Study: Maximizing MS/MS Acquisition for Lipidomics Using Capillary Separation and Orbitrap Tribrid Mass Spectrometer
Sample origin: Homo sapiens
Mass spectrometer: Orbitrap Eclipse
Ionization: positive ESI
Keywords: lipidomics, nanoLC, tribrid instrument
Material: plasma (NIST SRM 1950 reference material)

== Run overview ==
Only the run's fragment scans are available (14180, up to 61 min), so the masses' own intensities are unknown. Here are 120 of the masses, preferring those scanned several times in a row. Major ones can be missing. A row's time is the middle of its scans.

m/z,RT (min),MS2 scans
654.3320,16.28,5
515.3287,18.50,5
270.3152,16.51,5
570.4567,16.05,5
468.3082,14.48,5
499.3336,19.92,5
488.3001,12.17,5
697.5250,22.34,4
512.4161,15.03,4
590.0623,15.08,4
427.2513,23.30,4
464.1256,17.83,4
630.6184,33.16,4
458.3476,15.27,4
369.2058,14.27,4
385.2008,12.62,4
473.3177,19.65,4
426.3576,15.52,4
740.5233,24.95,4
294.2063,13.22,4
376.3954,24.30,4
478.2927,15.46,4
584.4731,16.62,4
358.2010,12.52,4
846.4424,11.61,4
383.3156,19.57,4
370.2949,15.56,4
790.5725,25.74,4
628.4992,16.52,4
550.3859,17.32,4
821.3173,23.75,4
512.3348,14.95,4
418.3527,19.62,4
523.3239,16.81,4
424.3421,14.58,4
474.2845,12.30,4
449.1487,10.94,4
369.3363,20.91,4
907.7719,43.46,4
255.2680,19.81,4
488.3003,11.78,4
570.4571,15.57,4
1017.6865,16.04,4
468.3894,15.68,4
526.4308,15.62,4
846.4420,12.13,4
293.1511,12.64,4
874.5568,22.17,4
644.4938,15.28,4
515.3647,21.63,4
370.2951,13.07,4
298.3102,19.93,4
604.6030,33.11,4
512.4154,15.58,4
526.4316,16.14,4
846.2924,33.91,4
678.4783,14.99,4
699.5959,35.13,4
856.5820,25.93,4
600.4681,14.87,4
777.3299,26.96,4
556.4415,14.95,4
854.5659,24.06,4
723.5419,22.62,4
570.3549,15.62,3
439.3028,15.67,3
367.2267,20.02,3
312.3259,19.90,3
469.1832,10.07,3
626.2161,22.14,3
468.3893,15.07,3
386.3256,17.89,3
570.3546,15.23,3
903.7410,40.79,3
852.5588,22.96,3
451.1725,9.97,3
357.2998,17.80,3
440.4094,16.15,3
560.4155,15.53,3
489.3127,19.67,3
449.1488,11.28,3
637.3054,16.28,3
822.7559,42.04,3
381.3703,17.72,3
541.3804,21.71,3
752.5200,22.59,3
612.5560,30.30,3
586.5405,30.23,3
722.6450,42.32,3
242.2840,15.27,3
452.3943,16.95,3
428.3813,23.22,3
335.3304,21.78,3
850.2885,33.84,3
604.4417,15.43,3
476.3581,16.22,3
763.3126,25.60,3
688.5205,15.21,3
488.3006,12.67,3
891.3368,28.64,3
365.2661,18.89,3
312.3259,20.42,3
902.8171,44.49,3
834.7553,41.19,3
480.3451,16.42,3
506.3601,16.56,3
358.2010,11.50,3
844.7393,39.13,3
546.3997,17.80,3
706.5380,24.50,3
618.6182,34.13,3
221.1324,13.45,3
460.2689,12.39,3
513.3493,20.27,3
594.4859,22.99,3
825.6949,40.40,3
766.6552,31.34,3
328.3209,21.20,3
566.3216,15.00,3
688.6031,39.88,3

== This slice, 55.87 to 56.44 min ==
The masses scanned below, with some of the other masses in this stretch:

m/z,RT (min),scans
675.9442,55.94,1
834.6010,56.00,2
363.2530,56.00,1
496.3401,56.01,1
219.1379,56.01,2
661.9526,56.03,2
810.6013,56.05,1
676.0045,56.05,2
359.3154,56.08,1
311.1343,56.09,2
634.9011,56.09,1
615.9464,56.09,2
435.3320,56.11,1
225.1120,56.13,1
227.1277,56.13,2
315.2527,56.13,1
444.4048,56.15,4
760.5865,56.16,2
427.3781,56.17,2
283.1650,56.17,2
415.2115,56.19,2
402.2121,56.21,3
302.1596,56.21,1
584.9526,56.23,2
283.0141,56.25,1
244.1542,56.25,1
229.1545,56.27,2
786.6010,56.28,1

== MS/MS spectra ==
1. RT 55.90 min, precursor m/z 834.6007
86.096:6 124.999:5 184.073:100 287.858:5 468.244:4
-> PC 40:6, C48H84NO8P, [M+H]+; phosphatidylcholine by its class-specific fragments. Only the total of carbons and double bonds is known.
Assigned peaks: m/z 86.096 C5H12N+ | m/z 124.999 C2H6O4P+ | m/z 184.073 C5H15NO4P+

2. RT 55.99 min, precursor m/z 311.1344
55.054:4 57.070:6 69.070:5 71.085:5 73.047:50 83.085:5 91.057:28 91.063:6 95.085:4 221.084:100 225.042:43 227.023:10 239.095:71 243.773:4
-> Likely siloxane background ion. Confidence 0.95.

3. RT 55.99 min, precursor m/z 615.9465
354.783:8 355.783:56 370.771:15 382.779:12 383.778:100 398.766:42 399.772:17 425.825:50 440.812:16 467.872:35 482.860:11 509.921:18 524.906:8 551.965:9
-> Likely inorganic or metal-containing ion. Confidence 0.80.

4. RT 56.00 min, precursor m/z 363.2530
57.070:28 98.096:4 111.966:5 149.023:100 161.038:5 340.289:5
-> [M+H]+ of C22H34O4; a weak lead is Diheptyl phthalate, CCCCCCCOC(=O)c1ccccc1C(=O)OCCCCCCC or something close to it. Confidence 0.66. Class: Benzene and substituted derivatives.
Candidates for C22H34O4 [M+H]+, with the chance of each: Diheptyl phthalate, CCCCCCCOC(=O)c1ccccc1C(=O)OCCCCCCC (49%) | Diisoheptyl phthalate, CC(C)CCCCOC(=O)c1ccccc1C(=O)OCCCCC(C)C (13%) | 2-tetradecoxycarbonylbenzoic acid, CCCCCCCCCCCCCCOC(=O)c1ccccc1C(=O)O (3%) | 2-(12-methyltridecoxycarbonyl)benzoic acid, CC(C)CCCCCCCCCCCOC(=O)c1ccccc1C(=O)O (3%) | Hexyl octyl phthalate, CCCCCCCCOC(=O)c1ccccc1C(=O)OCCCCCC (3%) | other (29%)
Assigned peaks: m/z 57.070 C4H9+ | m/z 149.023 C8H5O3+

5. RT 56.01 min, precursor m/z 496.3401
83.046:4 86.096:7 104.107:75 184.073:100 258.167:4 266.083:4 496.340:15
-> Fragments are those of a lysophosphatidylcholine. Mass fits LPC 16:0, C24H50NO7P, as [M+H]+.
Assigned peaks: m/z 86.096 C5H12N+ | m/z 104.107 C5H14NO+ | m/z 184.073 C5H15NO4P+ | m/z 496.340 C24H51NO7P+ precursor

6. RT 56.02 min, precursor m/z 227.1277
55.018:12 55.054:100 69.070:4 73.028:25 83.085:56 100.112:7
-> Composition C12H19O4+; not identified further. Confidence 1.00.
Assigned peaks: m/z 55.018 C3H3O+ | m/z 55.054 C4H7+ | m/z 69.070 C5H9+ | m/z 73.028 C3H5O2+ | m/z 83.085 C6H11+

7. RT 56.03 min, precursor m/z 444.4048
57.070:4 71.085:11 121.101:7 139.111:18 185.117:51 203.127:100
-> Composition C26H54NO4+; not identified further. Confidence 1.00.
Assigned peaks: m/z 57.070 C4H9+ | m/z 71.085 C5H11+ | m/z 121.101 C9H13+ | m/z 139.111 C9H15O+ | m/z 185.117 C10H17O3+ | m/z 203.127 C10H19O4+

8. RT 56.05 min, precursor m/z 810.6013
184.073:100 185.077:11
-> phosphatidylcholine; PC 38:4; C46H84NO8P; [M+H]+. Sum composition; the individual chains are not resolved.
Assigned peaks: m/z 184.073 C5H15NO4P+

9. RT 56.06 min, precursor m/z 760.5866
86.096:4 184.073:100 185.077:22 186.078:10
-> C42H83NO8P+; most likely C42H82NO8P as [M+H]+. No structure assigned. Confidence 0.98.
Assigned peaks: m/z 86.096 C5H12N+ | m/z 184.073 C5H15NO4P+

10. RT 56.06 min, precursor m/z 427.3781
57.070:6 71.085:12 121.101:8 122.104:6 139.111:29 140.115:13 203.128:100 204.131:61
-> C26H51O4+; most likely C26H50O4 as [M+H]+. No structure assigned. Confidence 0.99. Class: Fatty Acyls.
Assigned peaks: m/z 57.070 C4H9+ | m/z 71.085 C5H11+ | m/z 121.101 C9H13+ | m/z 139.111 C9H15O+ | m/z 203.128 C10H19O4+

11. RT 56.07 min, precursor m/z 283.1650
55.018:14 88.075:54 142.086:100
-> Best ion formula, uncertain: C14H23N2O4+. Confidence 0.74.
Assigned peaks: m/z 55.018 C3H3O+ | m/z 88.075 C4H10NO+ | m/z 142.086 C7H12NO2+

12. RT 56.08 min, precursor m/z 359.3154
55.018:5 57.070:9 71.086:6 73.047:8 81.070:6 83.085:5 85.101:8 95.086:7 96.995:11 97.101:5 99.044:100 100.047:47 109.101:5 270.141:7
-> Probably MG 18:0, C21H42O4, as [M+H]+. Confidence 0.74.
Assigned peaks: m/z 55.018 C3H3O+ | m/z 57.070 C4H9+ | m/z 71.086 C5H11+ | m/z 81.070 C6H9+ | m/z 83.085 C6H11+ | m/z 85.101 C6H13+ | m/z 95.086 C7H11+ | m/z 97.101 C7H13+ | m/z 99.044 C5H7O2+ | m/z 109.101 C8H13+

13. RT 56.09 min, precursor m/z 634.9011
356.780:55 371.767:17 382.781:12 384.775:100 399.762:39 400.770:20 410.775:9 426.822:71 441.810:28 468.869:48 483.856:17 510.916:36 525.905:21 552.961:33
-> Likely inorganic or metal-containing ion. Confidence 0.80.

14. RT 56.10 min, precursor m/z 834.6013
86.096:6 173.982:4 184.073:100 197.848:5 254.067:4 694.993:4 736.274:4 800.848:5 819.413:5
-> Lipid: PC 40:6 (C48H84NO8P, [M+H]+).
Assigned peaks: m/z 86.096 C5H12N+ | m/z 184.073 C5H15NO4P+

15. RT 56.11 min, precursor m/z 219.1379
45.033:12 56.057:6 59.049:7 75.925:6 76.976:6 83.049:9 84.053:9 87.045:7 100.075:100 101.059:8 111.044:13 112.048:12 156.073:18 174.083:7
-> By mass alone: 111.044 C6H7O2+, 101.059 C5H9O2+, 83.049 C5H7O+, 59.049 C3H7O+, 45.033 C2H5O+.

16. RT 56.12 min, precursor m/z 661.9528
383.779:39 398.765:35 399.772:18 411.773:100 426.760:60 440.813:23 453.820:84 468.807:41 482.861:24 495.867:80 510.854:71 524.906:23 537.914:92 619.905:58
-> Likely inorganic or metal-containing ion. Confidence 0.80.

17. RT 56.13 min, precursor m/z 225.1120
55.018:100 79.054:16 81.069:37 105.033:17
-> Composition C12H17O4+; not identified further. Confidence 0.99.
Assigned peaks: m/z 55.018 C3H3O+ | m/z 79.054 C6H7+ | m/z 81.069 C6H9+ | m/z 105.033 C7H5O+

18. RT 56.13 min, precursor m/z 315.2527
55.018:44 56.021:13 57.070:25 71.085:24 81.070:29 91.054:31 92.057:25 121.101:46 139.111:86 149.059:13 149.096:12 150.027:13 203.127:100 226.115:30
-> Likely Dibutyl sebacate, CCCCOC(=O)CCCCCCCCC(=O)OCCCC or a close isomer (C18H34O4, [M+H]+). Confidence 0.82. Class: Fatty Acyls.
Candidates for C18H34O4 [M+H]+, with the chance of each: Dibutyl sebacate, CCCCOC(=O)CCCCCCCCC(=O)OCCCC (44%) | 10-octoxy-10-oxodecanoic acid, CCCCCCCCOC(=O)CCCCCCCCC(=O)O (19%) | 10-(2-ethylhexoxy)-10-oxodecanoic acid, CCCCC(CC)COC(=O)CCCCCCCCC(=O)O (6%) | bis(2-methylpropyl) decanedioate, CC(C)COC(=O)CCCCCCCCC(=O)OCC(C)C (3%) | other (28%)
Assigned peaks: m/z 55.018 C3H3O+ | m/z 57.070 C4H9+ | m/z 71.085 C5H11+ | m/z 81.070 C6H9+ | m/z 91.054 C7H7+ | m/z 121.101 C9H13+ | m/z 139.111 C9H15O+ | m/z 149.096 C10H13O+ | m/z 203.127 C10H19O4+

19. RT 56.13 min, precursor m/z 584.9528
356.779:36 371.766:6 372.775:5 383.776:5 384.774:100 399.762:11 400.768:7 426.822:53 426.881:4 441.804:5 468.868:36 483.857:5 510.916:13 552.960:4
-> Likely inorganic or metal-containing ion. Confidence 0.80.

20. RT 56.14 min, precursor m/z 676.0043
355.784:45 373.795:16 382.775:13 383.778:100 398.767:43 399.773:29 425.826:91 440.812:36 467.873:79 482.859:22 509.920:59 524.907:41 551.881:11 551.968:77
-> Likely inorganic or metal-containing ion. Confidence 0.80.

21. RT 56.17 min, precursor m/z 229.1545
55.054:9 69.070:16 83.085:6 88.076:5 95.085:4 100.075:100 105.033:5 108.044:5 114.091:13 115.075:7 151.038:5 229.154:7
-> Best ion formula, uncertain: C11H21N2O3+. Confidence 0.81.
Assigned peaks: m/z 55.054 C4H7+ | m/z 69.070 C5H9+ | m/z 83.085 C6H11+ | m/z 88.076 C4H10NO+ | m/z 95.085 C7H11+ | m/z 100.075 C5H10NO+ | m/z 105.033 C7H5O+ | m/z 108.044 C6H6NO+ | m/z 114.091 C6H12NO+ | m/z 115.075 C6H11O2+ | m/z 229.154 C11H21N2O3+ precursor

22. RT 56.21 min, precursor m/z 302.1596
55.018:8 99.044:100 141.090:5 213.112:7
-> C14H24NO6+; most likely C14H20O6 as [M+NH4]+. No structure assigned. Confidence 0.97.
Assigned peaks: m/z 55.018 C3H3O+ | m/z 99.044 C5H7O2+ | m/z 141.090 C8H13O2+ | m/z 213.112 C11H17O4+ loss of C3H7NO2

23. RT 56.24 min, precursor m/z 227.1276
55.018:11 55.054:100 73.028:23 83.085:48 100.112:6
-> Composition C12H19O4+; not identified further. Confidence 1.00.
Assigned peaks: m/z 55.018 C3H3O+ | m/z 55.054 C4H7+ | m/z 73.028 C3H5O2+ | m/z 83.085 C6H11+

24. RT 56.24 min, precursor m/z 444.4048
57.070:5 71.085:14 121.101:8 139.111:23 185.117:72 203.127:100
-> Composition C26H54NO4+; not identified further. Confidence 1.00.
Assigned peaks: m/z 57.070 C4H9+ | m/z 71.085 C5H11+ | m/z 121.101 C9H13+ | m/z 139.111 C9H15O+ | m/z 185.117 C10H17O3+ | m/z 203.127 C10H19O4+

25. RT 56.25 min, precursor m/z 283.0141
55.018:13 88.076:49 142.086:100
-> By mass alone: 55.018 C3H3O+.

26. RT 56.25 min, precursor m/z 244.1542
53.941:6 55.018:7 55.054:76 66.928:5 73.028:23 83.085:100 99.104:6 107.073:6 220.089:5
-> [M+NH4]+ of C12H18O4; a weak lead is 1,6-Bis(acryloyloxy)hexane, C=CC(=O)OCCCCCCOC(=O)C=C or something close to it. Confidence 0.67.
Candidates for C12H18O4 [M+NH4]+, with the chance of each: 1,6-Bis(acryloyloxy)hexane, C=CC(=O)OCCCCCCOC(=O)C=C (34%) | (3-methyl-5-prop-2-enoyloxypentyl) prop-2-enoate, C=CC(=O)OCCC(C)CCOC(=O)C=C (4%) | 5-prop-2-enoyloxyhexyl prop-2-enoate, C=CC(=O)OCCCCC(C)OC(=O)C=C (4%) | other (58%)
Assigned peaks: m/z 55.018 C3H3O+ | m/z 55.054 C4H7+ | m/z 73.028 C3H5O2+ | m/z 83.085 C6H11+

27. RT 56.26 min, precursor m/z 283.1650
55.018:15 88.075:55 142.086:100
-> Best ion formula, uncertain: C14H23N2O4+. Confidence 0.74.
Assigned peaks: m/z 55.018 C3H3O+ | m/z 88.075 C4H10NO+ | m/z 142.086 C7H12NO2+

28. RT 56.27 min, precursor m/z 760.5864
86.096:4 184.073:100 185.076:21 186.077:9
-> [M+H]+ of PC 34:1, C42H82NO8P (rule-based lipid annotation).
Assigned peaks: m/z 86.096 C5H12N+ | m/z 184.073 C5H15NO4P+

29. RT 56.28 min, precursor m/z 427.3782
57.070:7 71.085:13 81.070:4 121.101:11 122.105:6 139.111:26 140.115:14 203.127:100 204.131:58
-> C26H51O4+; most likely C26H50O4 as [M+H]+. No structure assigned. Confidence 0.99. Class: Fatty Acyls.
Assigned peaks: m/z 57.070 C4H9+ | m/z 71.085 C5H11+ | m/z 81.070 C6H9+ | m/z 121.101 C9H13+ | m/z 139.111 C9H15O+ | m/z 203.127 C10H19O4+

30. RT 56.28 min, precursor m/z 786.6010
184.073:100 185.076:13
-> Level 3: PC 36:2 | C44H84NO8P | [M+H]+.
Assigned peaks: m/z 184.073 C5H15NO4P+

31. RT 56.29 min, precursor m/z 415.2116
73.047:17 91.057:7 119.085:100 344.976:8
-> Composition C24H31O6+; not identified further. Confidence 0.92.
Assigned peaks: m/z 119.085 C9H11+

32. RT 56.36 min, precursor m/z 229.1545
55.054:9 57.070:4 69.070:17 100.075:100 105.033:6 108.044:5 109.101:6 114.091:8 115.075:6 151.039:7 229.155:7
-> Best ion formula, uncertain: C11H21N2O3+. Confidence 0.81.
Assigned peaks: m/z 55.054 C4H7+ | m/z 57.070 C4H9+ | m/z 69.070 C5H9+ | m/z 100.075 C5H10NO+ | m/z 105.033 C7H5O+ | m/z 108.044 C6H6NO+ | m/z 109.101 C8H13+ | m/z 114.091 C6H12NO+ | m/z 115.075 C6H11O2+ | m/z 229.155 C11H21N2O3+ precursor

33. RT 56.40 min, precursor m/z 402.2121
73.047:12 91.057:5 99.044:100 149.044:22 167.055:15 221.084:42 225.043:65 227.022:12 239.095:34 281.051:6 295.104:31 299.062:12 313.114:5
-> Likely siloxane background ion. Confidence 0.95.

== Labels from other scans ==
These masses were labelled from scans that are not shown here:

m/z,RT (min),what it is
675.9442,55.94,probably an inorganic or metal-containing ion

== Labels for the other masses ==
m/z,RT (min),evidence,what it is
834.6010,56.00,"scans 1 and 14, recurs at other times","PC 40:6, C48H84NO8P [M+H]+ (perhaps background, or a peak's tail)"
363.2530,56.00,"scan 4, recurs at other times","tentatively Diheptyl phthalate or an isomer, C22H34O4 [M+H]+, usually a lab contaminant (perhaps background, or a peak's tail)"
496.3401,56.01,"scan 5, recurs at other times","LPC 16:0, C24H50NO7P [M+H]+ (perhaps background, or a peak's tail)"
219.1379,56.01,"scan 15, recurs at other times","unknown (perhaps background, or a peak's tail)"
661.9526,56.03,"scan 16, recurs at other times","probably an inorganic or metal-containing ion (perhaps background, or a peak's tail)"
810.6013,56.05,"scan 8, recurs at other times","PC 38:4, C46H84NO8P [M+H]+ (perhaps background, or a peak's tail)"
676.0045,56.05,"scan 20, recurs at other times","probably an inorganic or metal-containing ion (perhaps background, or a peak's tail)"
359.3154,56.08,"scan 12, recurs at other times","likely MG 18:0, C21H42O4 [M+H]+ (perhaps background, or a peak's tail)"
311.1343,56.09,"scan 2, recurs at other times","probably a siloxane background ion (perhaps background, or a peak's tail)"
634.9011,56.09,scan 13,probably an inorganic or metal-containing ion
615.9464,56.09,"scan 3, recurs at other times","probably an inorganic or metal-containing ion (perhaps background, or a peak's tail)"
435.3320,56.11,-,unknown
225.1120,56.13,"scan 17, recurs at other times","C12H17O4+ (perhaps background, or a peak's tail)"
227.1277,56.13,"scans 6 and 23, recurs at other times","C12H19O4+ (perhaps background, or a peak's tail)"
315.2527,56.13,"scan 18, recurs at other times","likely Dibutyl sebacate or an isomer, C18H34O4 [M+H]+, usually a lab contaminant (perhaps background, or a peak's tail)"
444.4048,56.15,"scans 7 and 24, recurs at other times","C26H54NO4+ (perhaps background, or a peak's tail)"
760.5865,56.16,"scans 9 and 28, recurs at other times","PC 34:1, C42H82NO8P [M+H]+ (perhaps background, or a peak's tail)"
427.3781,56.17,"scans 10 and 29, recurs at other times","probably C26H50O4 [M+H]+ (perhaps background, or a peak's tail)"
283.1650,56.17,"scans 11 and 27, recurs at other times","tentatively C14H23N2O4+ (perhaps background, or a peak's tail)"
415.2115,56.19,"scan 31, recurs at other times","C24H31O6+ (perhaps background, or a peak's tail)"
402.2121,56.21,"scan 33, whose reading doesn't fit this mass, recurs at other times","unknown (perhaps background, or a peak's tail)"
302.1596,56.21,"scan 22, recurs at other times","probably C14H20O6 [M+NH4]+ (perhaps background, or a peak's tail)"
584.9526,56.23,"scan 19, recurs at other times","probably an inorganic or metal-containing ion (perhaps background, or a peak's tail)"
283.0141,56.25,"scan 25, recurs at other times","unknown (perhaps background, or a peak's tail)"
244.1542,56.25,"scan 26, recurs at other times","tentatively 1,6-Bis(acryloyloxy)hexane or an isomer, C12H18O4 [M+NH4]+, usually a lab contaminant (perhaps background, or a peak's tail)"
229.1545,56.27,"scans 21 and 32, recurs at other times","tentatively C11H21N2O3+ (perhaps background, or a peak's tail)"
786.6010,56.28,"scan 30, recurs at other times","PC 36:2, C44H84NO8P [M+H]+ (perhaps background, or a peak's tail)"